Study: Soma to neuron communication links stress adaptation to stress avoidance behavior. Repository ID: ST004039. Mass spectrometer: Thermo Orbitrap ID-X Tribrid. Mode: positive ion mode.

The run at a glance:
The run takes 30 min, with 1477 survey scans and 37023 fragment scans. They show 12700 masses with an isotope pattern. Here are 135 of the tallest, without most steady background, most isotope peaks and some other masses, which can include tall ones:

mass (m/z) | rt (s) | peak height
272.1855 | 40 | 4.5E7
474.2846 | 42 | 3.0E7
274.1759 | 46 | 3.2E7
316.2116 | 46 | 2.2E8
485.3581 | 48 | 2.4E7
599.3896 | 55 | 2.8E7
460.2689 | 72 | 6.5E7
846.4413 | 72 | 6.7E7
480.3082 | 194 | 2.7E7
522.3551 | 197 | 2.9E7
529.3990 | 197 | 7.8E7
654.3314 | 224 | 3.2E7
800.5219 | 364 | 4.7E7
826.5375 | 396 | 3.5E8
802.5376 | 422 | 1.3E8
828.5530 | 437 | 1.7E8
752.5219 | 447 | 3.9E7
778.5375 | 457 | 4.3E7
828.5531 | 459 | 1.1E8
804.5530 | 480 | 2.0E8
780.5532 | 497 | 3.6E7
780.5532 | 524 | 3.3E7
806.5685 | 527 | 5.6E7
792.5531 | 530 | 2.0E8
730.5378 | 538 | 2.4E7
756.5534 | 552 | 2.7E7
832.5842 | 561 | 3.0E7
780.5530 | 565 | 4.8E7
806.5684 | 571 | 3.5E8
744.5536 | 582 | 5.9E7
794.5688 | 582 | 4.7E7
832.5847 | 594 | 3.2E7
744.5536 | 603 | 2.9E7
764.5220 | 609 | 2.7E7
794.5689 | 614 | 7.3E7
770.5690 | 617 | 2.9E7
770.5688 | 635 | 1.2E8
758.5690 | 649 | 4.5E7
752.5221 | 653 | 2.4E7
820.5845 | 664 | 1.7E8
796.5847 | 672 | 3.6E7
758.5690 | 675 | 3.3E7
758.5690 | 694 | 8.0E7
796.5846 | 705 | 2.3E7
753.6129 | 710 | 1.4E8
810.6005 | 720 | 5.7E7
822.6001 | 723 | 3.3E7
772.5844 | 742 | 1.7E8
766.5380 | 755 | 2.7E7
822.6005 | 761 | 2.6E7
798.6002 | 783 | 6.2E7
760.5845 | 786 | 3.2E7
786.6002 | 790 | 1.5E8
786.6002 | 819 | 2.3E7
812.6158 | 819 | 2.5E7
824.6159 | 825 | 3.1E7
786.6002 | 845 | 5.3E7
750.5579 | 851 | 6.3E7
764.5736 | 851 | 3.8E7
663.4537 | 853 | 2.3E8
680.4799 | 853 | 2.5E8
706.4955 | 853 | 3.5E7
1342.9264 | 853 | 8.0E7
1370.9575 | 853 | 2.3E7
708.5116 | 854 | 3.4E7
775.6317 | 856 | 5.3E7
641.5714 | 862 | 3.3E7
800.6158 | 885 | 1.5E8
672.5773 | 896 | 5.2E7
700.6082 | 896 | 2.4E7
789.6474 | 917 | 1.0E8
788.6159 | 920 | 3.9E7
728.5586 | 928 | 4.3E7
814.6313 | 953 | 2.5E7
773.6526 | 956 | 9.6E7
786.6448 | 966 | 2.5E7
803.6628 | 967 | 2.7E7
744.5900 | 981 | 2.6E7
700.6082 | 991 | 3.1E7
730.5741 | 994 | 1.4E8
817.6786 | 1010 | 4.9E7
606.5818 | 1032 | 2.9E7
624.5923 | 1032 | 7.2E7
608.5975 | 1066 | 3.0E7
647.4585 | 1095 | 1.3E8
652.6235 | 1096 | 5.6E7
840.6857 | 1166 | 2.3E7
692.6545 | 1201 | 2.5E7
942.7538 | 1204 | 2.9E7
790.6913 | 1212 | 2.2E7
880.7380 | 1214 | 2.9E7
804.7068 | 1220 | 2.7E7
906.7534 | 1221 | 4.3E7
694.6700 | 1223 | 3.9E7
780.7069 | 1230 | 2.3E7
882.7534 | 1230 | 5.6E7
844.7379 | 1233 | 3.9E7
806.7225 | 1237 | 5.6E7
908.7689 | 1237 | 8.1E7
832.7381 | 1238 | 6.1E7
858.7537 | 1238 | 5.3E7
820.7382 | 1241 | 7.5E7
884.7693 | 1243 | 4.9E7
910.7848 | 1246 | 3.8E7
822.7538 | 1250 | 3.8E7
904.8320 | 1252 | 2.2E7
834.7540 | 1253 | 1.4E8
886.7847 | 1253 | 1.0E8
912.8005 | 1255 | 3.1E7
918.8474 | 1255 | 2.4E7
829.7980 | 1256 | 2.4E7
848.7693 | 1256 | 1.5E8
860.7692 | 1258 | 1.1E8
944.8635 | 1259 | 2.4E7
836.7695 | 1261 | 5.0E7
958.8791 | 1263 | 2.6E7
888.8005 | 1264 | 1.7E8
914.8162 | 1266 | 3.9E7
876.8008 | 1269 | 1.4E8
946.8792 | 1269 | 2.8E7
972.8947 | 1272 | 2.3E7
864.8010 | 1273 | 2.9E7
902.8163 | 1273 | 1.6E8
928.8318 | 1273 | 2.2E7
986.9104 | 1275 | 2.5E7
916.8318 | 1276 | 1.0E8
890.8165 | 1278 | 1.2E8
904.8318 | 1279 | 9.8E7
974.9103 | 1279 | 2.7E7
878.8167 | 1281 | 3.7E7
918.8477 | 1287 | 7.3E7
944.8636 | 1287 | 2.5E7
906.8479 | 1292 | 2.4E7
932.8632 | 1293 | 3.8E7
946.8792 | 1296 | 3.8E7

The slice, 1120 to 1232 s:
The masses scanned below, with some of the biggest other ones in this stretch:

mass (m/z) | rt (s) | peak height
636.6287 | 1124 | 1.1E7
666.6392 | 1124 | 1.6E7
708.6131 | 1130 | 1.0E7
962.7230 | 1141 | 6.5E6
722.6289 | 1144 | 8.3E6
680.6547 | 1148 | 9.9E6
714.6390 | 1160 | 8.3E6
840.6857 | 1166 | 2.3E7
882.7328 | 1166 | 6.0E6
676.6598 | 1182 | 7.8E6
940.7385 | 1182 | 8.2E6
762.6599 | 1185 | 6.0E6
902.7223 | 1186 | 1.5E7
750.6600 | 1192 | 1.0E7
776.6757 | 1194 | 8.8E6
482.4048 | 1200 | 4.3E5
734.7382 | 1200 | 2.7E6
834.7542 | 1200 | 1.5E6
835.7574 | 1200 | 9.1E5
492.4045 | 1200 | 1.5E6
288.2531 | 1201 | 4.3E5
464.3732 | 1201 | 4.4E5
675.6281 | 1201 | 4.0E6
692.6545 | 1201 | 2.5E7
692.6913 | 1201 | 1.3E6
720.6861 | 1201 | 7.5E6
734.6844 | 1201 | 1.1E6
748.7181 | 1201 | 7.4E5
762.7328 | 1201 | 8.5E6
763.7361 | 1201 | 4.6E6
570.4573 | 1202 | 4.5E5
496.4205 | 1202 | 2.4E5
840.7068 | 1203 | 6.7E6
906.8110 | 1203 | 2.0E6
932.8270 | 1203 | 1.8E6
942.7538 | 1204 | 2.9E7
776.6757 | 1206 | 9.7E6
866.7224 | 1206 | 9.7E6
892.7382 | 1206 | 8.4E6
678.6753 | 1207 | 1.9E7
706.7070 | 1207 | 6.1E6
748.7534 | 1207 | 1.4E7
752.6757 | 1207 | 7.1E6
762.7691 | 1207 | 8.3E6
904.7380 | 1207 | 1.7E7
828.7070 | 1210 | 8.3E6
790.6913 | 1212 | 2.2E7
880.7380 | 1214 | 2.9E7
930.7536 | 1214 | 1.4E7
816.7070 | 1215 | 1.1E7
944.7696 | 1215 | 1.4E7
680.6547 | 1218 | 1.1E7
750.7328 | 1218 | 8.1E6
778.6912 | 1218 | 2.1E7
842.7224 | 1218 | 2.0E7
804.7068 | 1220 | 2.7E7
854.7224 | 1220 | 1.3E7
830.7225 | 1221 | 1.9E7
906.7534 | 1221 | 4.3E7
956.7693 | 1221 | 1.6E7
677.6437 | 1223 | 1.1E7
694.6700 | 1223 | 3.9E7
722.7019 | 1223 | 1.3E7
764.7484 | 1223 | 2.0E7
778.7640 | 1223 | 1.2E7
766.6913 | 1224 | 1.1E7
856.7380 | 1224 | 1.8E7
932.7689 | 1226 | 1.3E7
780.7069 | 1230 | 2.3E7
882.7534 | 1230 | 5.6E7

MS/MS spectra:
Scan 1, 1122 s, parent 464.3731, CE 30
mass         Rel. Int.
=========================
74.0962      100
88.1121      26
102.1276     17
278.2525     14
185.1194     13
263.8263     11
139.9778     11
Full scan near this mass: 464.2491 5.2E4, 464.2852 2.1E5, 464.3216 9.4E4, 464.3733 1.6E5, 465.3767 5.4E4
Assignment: Composition C28H50NO4+; not identified further.
Peak assignments: 74.0962: C4H12N+; 88.1121: C5H14N+; 102.1276: C6H16N+; 185.1194: C13H15N+•

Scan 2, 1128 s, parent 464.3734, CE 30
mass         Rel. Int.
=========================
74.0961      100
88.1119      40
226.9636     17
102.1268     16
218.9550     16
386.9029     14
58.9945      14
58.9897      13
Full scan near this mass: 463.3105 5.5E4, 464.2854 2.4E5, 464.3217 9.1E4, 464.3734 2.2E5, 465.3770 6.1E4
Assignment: Composition C28H50NO4+; not identified further.
Peak assignments: 74.0961: C4H12N+; 88.1119: C5H14N+; 102.1268: C6H16N+

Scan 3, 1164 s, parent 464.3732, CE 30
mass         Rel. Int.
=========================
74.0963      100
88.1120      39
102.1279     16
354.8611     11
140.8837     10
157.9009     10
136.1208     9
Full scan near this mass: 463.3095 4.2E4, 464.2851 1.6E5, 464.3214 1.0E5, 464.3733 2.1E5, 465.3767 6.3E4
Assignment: Composition C28H50NO4+; not identified further.
Peak assignments: 74.0963: C4H12N+; 88.1120: C5H14N+; 102.1279: C6H16N+

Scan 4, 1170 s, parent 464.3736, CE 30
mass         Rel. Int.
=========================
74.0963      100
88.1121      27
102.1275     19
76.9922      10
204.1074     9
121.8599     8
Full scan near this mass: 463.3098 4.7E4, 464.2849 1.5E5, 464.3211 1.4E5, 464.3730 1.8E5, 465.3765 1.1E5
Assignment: Composition C28H50NO4+; not identified further.
Peak assignments: 74.0963: C4H12N+; 88.1121: C5H14N+; 102.1275: C6H16N+

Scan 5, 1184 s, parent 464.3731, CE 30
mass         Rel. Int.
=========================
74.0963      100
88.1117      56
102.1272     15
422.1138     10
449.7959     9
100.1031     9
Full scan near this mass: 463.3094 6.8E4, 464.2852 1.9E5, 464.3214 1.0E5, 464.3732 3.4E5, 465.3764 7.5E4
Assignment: Composition C28H50NO4+; not identified further.
Peak assignments: 74.0963: C4H12N+; 88.1117: C5H14N+; 102.1272: C6H16N+

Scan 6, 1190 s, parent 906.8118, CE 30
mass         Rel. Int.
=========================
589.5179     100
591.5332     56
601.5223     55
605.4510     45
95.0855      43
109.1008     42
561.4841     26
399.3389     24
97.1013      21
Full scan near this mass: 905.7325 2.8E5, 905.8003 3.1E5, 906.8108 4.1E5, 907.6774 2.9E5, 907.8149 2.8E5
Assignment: Likely formula C56H104O7 ([M+NH4]+, ion C56H108NO7+). Class: Glycerolipids.
Peak assignments: 95.0855: C7H11+; 97.1013: C7H13+; 109.1008: C8H13+; 589.5179: C38H69O4+; 591.5332: C38H71O4+

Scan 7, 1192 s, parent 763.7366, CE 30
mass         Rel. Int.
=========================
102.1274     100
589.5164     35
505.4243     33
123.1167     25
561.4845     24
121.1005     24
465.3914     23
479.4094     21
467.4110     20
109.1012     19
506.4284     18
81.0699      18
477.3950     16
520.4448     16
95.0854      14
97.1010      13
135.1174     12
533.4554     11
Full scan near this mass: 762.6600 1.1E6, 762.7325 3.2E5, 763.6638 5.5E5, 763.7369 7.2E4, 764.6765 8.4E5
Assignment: Low-mass fragments fit 123.1167 C9H15+, 121.1005 C9H13+, 109.1012 C8H13+, 102.1274 C6H16N+, 97.1010 C7H13+, 95.0854 C7H11+, 81.0699 C6H9+. No formula scored well. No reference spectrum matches. The spectrum may be mixed.

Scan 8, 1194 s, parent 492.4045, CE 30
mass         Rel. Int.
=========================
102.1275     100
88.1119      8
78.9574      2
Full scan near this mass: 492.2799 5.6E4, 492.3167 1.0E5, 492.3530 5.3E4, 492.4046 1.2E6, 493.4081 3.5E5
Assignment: Best ion formula, uncertain: C30H54NO4+. A better scan would help confirm this.
Peak assignments: 88.1119: C5H14N+; 102.1275: C6H16N+

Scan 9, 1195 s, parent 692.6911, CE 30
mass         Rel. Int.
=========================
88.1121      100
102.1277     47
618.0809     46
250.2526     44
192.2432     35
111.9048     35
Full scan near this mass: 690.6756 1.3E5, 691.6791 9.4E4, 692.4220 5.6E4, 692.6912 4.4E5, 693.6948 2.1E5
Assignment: Composition C45H90NO3+; not identified further. A better scan would help confirm this.
Peak assignments: 250.2526: C17H32N+

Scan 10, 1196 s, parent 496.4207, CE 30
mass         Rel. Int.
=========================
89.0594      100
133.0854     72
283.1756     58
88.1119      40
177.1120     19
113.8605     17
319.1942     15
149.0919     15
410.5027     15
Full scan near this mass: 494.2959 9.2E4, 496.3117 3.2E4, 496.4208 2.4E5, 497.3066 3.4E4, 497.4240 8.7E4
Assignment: Composition C26H58NO7+; not identified further.
Peak assignments: 283.1756: C12H27O7+

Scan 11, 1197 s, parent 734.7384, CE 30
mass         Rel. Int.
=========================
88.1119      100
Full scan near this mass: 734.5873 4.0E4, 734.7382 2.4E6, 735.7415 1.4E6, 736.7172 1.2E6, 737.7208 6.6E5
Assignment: The ion is best explained as C48H96NO3+.

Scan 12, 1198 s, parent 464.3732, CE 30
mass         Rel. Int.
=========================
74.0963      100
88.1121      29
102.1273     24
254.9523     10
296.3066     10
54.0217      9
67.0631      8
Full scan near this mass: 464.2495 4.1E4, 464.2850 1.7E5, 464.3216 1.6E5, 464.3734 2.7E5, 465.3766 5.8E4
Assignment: Composition C28H50NO4+; not identified further.
Peak assignments: 74.0963: C4H12N+; 88.1121: C5H14N+; 102.1273: C6H16N+

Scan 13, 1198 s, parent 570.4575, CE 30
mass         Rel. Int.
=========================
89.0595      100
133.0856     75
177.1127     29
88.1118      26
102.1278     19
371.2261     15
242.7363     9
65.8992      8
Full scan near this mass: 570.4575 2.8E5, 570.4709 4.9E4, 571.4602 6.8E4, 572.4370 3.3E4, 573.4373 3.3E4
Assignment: Composition C29H64NO9+; not identified further. Class: Organooxygen compounds.
Peak assignments: 89.0595: C4H9O2+; 133.0856: C6H13O3+; 177.1127: C8H17O4+; 371.2261: C16H35O9+

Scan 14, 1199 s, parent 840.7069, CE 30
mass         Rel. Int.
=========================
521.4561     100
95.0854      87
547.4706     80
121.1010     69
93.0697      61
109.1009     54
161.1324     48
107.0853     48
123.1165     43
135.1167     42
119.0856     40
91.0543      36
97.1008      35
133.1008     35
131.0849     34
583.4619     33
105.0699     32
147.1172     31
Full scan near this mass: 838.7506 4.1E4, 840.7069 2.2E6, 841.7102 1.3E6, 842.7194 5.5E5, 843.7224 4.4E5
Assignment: Composition C53H94NO6+; not identified further. Class: Glycerolipids.
Peak assignments: 91.0543: C7H7+; 93.0697: C7H9+; 95.0854: C7H11+; 97.1008: C7H13+; 105.0699: C8H9+; 107.0853: C8H11+; 109.1009: C8H13+; 119.0856: C9H11+; 121.1010: C9H13+; 123.1165: C9H15+; 131.0849: C10H11+; 133.1008: C10H13+; 135.1167: C10H15+; 147.1172: C11H15+; 161.1324: C12H17+; 521.4561: C33H61O4+; 547.4706: C35H63O4+

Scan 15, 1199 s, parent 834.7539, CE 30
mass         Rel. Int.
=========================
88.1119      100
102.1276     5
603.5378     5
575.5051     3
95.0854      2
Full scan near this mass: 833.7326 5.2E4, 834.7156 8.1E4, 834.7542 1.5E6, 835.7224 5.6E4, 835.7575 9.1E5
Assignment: Composition C52H100NO6+; not identified further. Class: Glycerolipids.

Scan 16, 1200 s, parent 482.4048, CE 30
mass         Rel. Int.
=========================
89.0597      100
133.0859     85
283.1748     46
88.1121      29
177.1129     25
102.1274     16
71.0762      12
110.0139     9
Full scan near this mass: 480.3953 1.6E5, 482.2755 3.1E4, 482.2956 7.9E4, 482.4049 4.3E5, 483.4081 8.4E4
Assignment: Composition C25H56NO7+; not identified further. Class: Organooxygen compounds.
Peak assignments: 283.1748: C12H27O7+

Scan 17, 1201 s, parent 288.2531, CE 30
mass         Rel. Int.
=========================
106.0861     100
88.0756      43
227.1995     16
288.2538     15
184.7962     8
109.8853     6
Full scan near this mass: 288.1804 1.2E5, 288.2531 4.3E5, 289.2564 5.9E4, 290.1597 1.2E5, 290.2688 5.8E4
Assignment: [M+H]+ of C16H33NO3: Lauryl diethanolamide, CCCCCCCCCCCC(=O)N(CCO)CCO, or an isomer much like it. Class: Fatty Acyls.
Structure candidates for C16H33NO3 [M+H]+, most likely first: Lauryl diethanolamide, CCCCCCCCCCCC(=O)N(CCO)CCO, p=0.16; none of these, p=0.84
Peak assignments: 88.0756: C4H10NO+; 106.0861: C4H12NO2+; 227.1995: C14H27O2+ loss of C2H7NO; 288.2538: C16H34NO3+ precursor

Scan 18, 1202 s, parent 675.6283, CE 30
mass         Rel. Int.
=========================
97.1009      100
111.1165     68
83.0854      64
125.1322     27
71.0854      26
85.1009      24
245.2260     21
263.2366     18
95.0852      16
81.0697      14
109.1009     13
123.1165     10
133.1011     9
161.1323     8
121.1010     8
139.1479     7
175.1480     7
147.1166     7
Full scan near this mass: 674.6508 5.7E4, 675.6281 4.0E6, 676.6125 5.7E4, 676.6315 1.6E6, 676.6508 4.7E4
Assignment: Best ion formula, uncertain: C44H83O4+.
Peak assignments: 71.0854: C5H11+; 81.0697: C6H9+; 83.0854: C6H11+; 85.1009: C6H13+; 95.0852: C7H11+; 97.1009: C7H13+; 109.1009: C8H13+; 111.1165: C8H15+; 121.1010: C9H13+; 123.1165: C9H15+; 125.1322: C9H17+; 133.1011: C10H13+; 139.1479: C10H19+; 147.1166: C11H15+; 161.1323: C12H17+; 175.1480: C13H19+; 245.2260: C18H29+; 263.2366: C18H31O+

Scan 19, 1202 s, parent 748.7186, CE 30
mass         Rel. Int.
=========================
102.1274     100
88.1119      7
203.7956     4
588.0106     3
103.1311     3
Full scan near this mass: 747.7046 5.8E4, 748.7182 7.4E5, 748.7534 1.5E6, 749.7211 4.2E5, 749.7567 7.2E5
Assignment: Low-mass fragments fit 102.1274 C6H16N+, 88.1119 C5H14N+. Candidate ion formulas, none certain: C48H94NO4+ 0.23. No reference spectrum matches. The spectrum may be mixed.

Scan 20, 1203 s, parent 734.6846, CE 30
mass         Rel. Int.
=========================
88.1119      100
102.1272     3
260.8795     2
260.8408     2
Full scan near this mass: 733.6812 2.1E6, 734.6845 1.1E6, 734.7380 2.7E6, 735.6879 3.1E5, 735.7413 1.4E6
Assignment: Low-mass fragments fit 88.1119 C5H14N+. Candidate ion formulas, none certain: C47H92NO2S+ 0.25. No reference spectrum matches. The spectrum may be mixed.

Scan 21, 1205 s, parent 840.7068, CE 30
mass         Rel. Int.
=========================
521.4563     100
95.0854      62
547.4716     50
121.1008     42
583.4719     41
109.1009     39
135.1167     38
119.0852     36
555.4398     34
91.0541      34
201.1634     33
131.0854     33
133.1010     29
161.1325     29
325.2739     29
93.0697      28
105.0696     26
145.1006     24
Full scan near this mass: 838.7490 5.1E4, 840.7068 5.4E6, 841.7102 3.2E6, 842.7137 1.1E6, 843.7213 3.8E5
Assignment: Lipid: TG 50:6 (C53H90O6, [M+NH4]+).
Peak assignments: 91.0541: C7H7+; 93.0697: C7H9+; 95.0854: C7H11+; 105.0696: C8H9+; 109.1009: C8H13+; 119.0852: C9H11+; 121.1008: C9H13+; 131.0854: C10H11+; 133.1010: C10H13+; 135.1167: C10H15+; 145.1006: C11H13+; 161.1325: C12H17+; 201.1634: C15H21+; 325.2739: C20H37O3+; 521.4563: C33H61O4+; 547.4716: C35H63O4+; 555.4398: C36H59O4+; 583.4719: C38H63O4+

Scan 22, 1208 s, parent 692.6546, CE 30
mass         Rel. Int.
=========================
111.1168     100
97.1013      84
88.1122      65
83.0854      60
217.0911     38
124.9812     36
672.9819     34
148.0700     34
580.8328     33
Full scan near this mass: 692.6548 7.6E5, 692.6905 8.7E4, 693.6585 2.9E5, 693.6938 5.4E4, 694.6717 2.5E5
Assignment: Composition C44H86NO4+; not identified further.
Peak assignments: 83.0854: C6H11+; 88.1122: C5H14N+; 97.1013: C7H13+; 111.1168: C8H15+

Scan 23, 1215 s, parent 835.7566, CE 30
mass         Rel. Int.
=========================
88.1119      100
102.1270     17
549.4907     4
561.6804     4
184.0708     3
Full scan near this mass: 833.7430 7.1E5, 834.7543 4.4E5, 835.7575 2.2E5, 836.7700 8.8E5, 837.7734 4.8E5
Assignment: Composition C52H100NO6+; not identified further. Class: Glycerolipids. The selected precursor is its M+1 isotope peak.

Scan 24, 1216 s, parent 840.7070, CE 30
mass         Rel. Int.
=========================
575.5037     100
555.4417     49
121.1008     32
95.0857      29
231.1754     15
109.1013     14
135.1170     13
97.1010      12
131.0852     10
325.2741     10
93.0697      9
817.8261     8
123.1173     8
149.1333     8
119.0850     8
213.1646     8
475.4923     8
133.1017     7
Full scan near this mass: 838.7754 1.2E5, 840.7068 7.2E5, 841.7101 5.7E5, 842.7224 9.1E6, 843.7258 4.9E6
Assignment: Best ion formula, uncertain: C53H94NO6+.
Peak assignments: 93.0697: C7H9+; 95.0857: C7H11+; 97.1010: C7H13+; 109.1013: C8H13+; 119.0850: C9H11+; 121.1008: C9H13+; 123.1173: C9H15+; 131.0852: C10H11+; 133.1017: C10H13+; 135.1170: C10H15+; 575.5037: C37H67O4+

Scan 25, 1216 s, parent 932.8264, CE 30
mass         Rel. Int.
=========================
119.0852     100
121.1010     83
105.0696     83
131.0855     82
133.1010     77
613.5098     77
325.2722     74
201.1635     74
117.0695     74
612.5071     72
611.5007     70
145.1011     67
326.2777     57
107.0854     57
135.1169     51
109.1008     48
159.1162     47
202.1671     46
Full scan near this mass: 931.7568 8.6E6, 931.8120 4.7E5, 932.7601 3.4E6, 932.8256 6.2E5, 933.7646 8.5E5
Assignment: Low-mass fragments fit 159.1162 C12H15+, 145.1011 C11H13+, 135.1169 C10H15+, 133.1010 C10H13+, 131.0855 C10H11+, 121.1010 C9H13+, 119.0852 C9H11+, 117.0695 C9H9+, 109.1008 C8H13+, 107.0854 C8H11+, 105.0696 C8H9+. No formula scored well. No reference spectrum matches. The spectrum may be mixed.

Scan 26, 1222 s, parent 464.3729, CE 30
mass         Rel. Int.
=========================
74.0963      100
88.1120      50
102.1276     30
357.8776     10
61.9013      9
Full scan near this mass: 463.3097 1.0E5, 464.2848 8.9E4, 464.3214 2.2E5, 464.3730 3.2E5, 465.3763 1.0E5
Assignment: Composition C28H50NO4+; not identified further.
Peak assignments: 74.0963: C4H12N+; 88.1120: C5H14N+; 102.1276: C6H16N+

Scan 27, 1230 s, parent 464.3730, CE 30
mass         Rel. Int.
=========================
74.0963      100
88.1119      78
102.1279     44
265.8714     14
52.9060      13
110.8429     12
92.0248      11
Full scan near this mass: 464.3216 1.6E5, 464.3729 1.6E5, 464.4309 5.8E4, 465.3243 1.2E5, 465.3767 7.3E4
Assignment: Composition C28H50NO4+; not identified further.
Peak assignments: 74.0963: C4H12N+; 88.1119: C5H14N+; 92.0248: C6H4O+•; 102.1279: C6H16N+

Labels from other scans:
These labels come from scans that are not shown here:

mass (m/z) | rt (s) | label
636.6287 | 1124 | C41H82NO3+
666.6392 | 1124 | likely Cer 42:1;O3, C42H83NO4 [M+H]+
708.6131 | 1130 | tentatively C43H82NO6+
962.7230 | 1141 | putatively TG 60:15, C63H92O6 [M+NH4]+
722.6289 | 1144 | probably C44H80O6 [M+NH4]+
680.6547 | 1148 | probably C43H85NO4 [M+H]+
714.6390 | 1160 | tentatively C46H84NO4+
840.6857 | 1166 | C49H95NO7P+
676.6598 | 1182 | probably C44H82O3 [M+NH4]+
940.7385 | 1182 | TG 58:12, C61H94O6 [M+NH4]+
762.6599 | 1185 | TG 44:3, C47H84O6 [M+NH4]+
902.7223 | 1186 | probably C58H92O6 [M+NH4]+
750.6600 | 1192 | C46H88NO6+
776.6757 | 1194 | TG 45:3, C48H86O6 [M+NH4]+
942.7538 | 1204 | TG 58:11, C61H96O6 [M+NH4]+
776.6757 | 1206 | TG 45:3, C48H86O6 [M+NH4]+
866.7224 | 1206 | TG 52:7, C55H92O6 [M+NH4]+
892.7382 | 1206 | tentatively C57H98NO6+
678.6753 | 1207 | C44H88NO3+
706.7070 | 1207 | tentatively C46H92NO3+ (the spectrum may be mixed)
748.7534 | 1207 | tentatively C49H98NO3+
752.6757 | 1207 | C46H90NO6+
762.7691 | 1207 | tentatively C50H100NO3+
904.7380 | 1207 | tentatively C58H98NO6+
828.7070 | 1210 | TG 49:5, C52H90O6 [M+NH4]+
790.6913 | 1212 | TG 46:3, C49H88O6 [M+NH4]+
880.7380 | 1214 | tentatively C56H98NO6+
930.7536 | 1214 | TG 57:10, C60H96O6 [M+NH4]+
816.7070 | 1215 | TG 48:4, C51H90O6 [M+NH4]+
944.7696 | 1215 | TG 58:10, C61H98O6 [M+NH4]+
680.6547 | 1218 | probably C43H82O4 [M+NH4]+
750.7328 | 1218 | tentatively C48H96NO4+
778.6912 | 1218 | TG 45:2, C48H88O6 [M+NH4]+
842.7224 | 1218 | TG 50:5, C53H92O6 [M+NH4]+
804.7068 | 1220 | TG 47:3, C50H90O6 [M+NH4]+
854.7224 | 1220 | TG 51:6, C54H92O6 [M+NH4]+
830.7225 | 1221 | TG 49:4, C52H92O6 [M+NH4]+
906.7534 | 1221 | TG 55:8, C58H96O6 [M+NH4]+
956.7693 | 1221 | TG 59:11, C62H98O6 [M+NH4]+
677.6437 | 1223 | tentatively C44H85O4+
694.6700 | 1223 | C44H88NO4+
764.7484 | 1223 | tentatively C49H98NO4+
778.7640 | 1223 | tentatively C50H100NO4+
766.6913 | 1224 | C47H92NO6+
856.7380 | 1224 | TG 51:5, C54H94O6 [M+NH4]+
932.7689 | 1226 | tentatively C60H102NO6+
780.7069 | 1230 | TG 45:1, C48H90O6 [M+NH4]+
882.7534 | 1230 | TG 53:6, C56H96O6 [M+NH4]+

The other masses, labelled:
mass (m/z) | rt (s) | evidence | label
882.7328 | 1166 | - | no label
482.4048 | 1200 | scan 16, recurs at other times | C25H56NO7+ (perhaps background, or a peak's tail)
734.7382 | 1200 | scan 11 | C48H96NO3+
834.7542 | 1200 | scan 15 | C52H100NO6+
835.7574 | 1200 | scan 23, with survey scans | probably an isotope peak of 834.7542
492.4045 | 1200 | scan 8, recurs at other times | tentatively C30H54NO4+ (perhaps background, or a peak's tail)
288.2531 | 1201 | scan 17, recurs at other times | Lauryl diethanolamide or an isomer, C16H33NO3 [M+H]+, usually a lab contaminant (perhaps background, or a peak's tail)
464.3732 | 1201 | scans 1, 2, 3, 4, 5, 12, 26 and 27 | C28H50NO4+
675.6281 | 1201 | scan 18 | tentatively C44H83O4+
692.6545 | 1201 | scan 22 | C44H86NO4+
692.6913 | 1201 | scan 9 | probably C45H90NO3+
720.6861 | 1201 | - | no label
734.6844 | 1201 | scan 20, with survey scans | probably an isotope peak of 733.6813
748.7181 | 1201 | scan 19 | no label
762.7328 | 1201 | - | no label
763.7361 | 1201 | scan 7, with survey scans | probably an isotope peak of 762.7328
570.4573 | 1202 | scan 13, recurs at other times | C29H64NO9+ (perhaps background, or a peak's tail)
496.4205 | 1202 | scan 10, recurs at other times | C26H58NO7+ (perhaps background, or a peak's tail)
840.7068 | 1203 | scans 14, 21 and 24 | TG 50:6, C53H90O6 [M+NH4]+
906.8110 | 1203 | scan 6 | probably C56H104O7 [M+NH4]+
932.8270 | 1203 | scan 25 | no label
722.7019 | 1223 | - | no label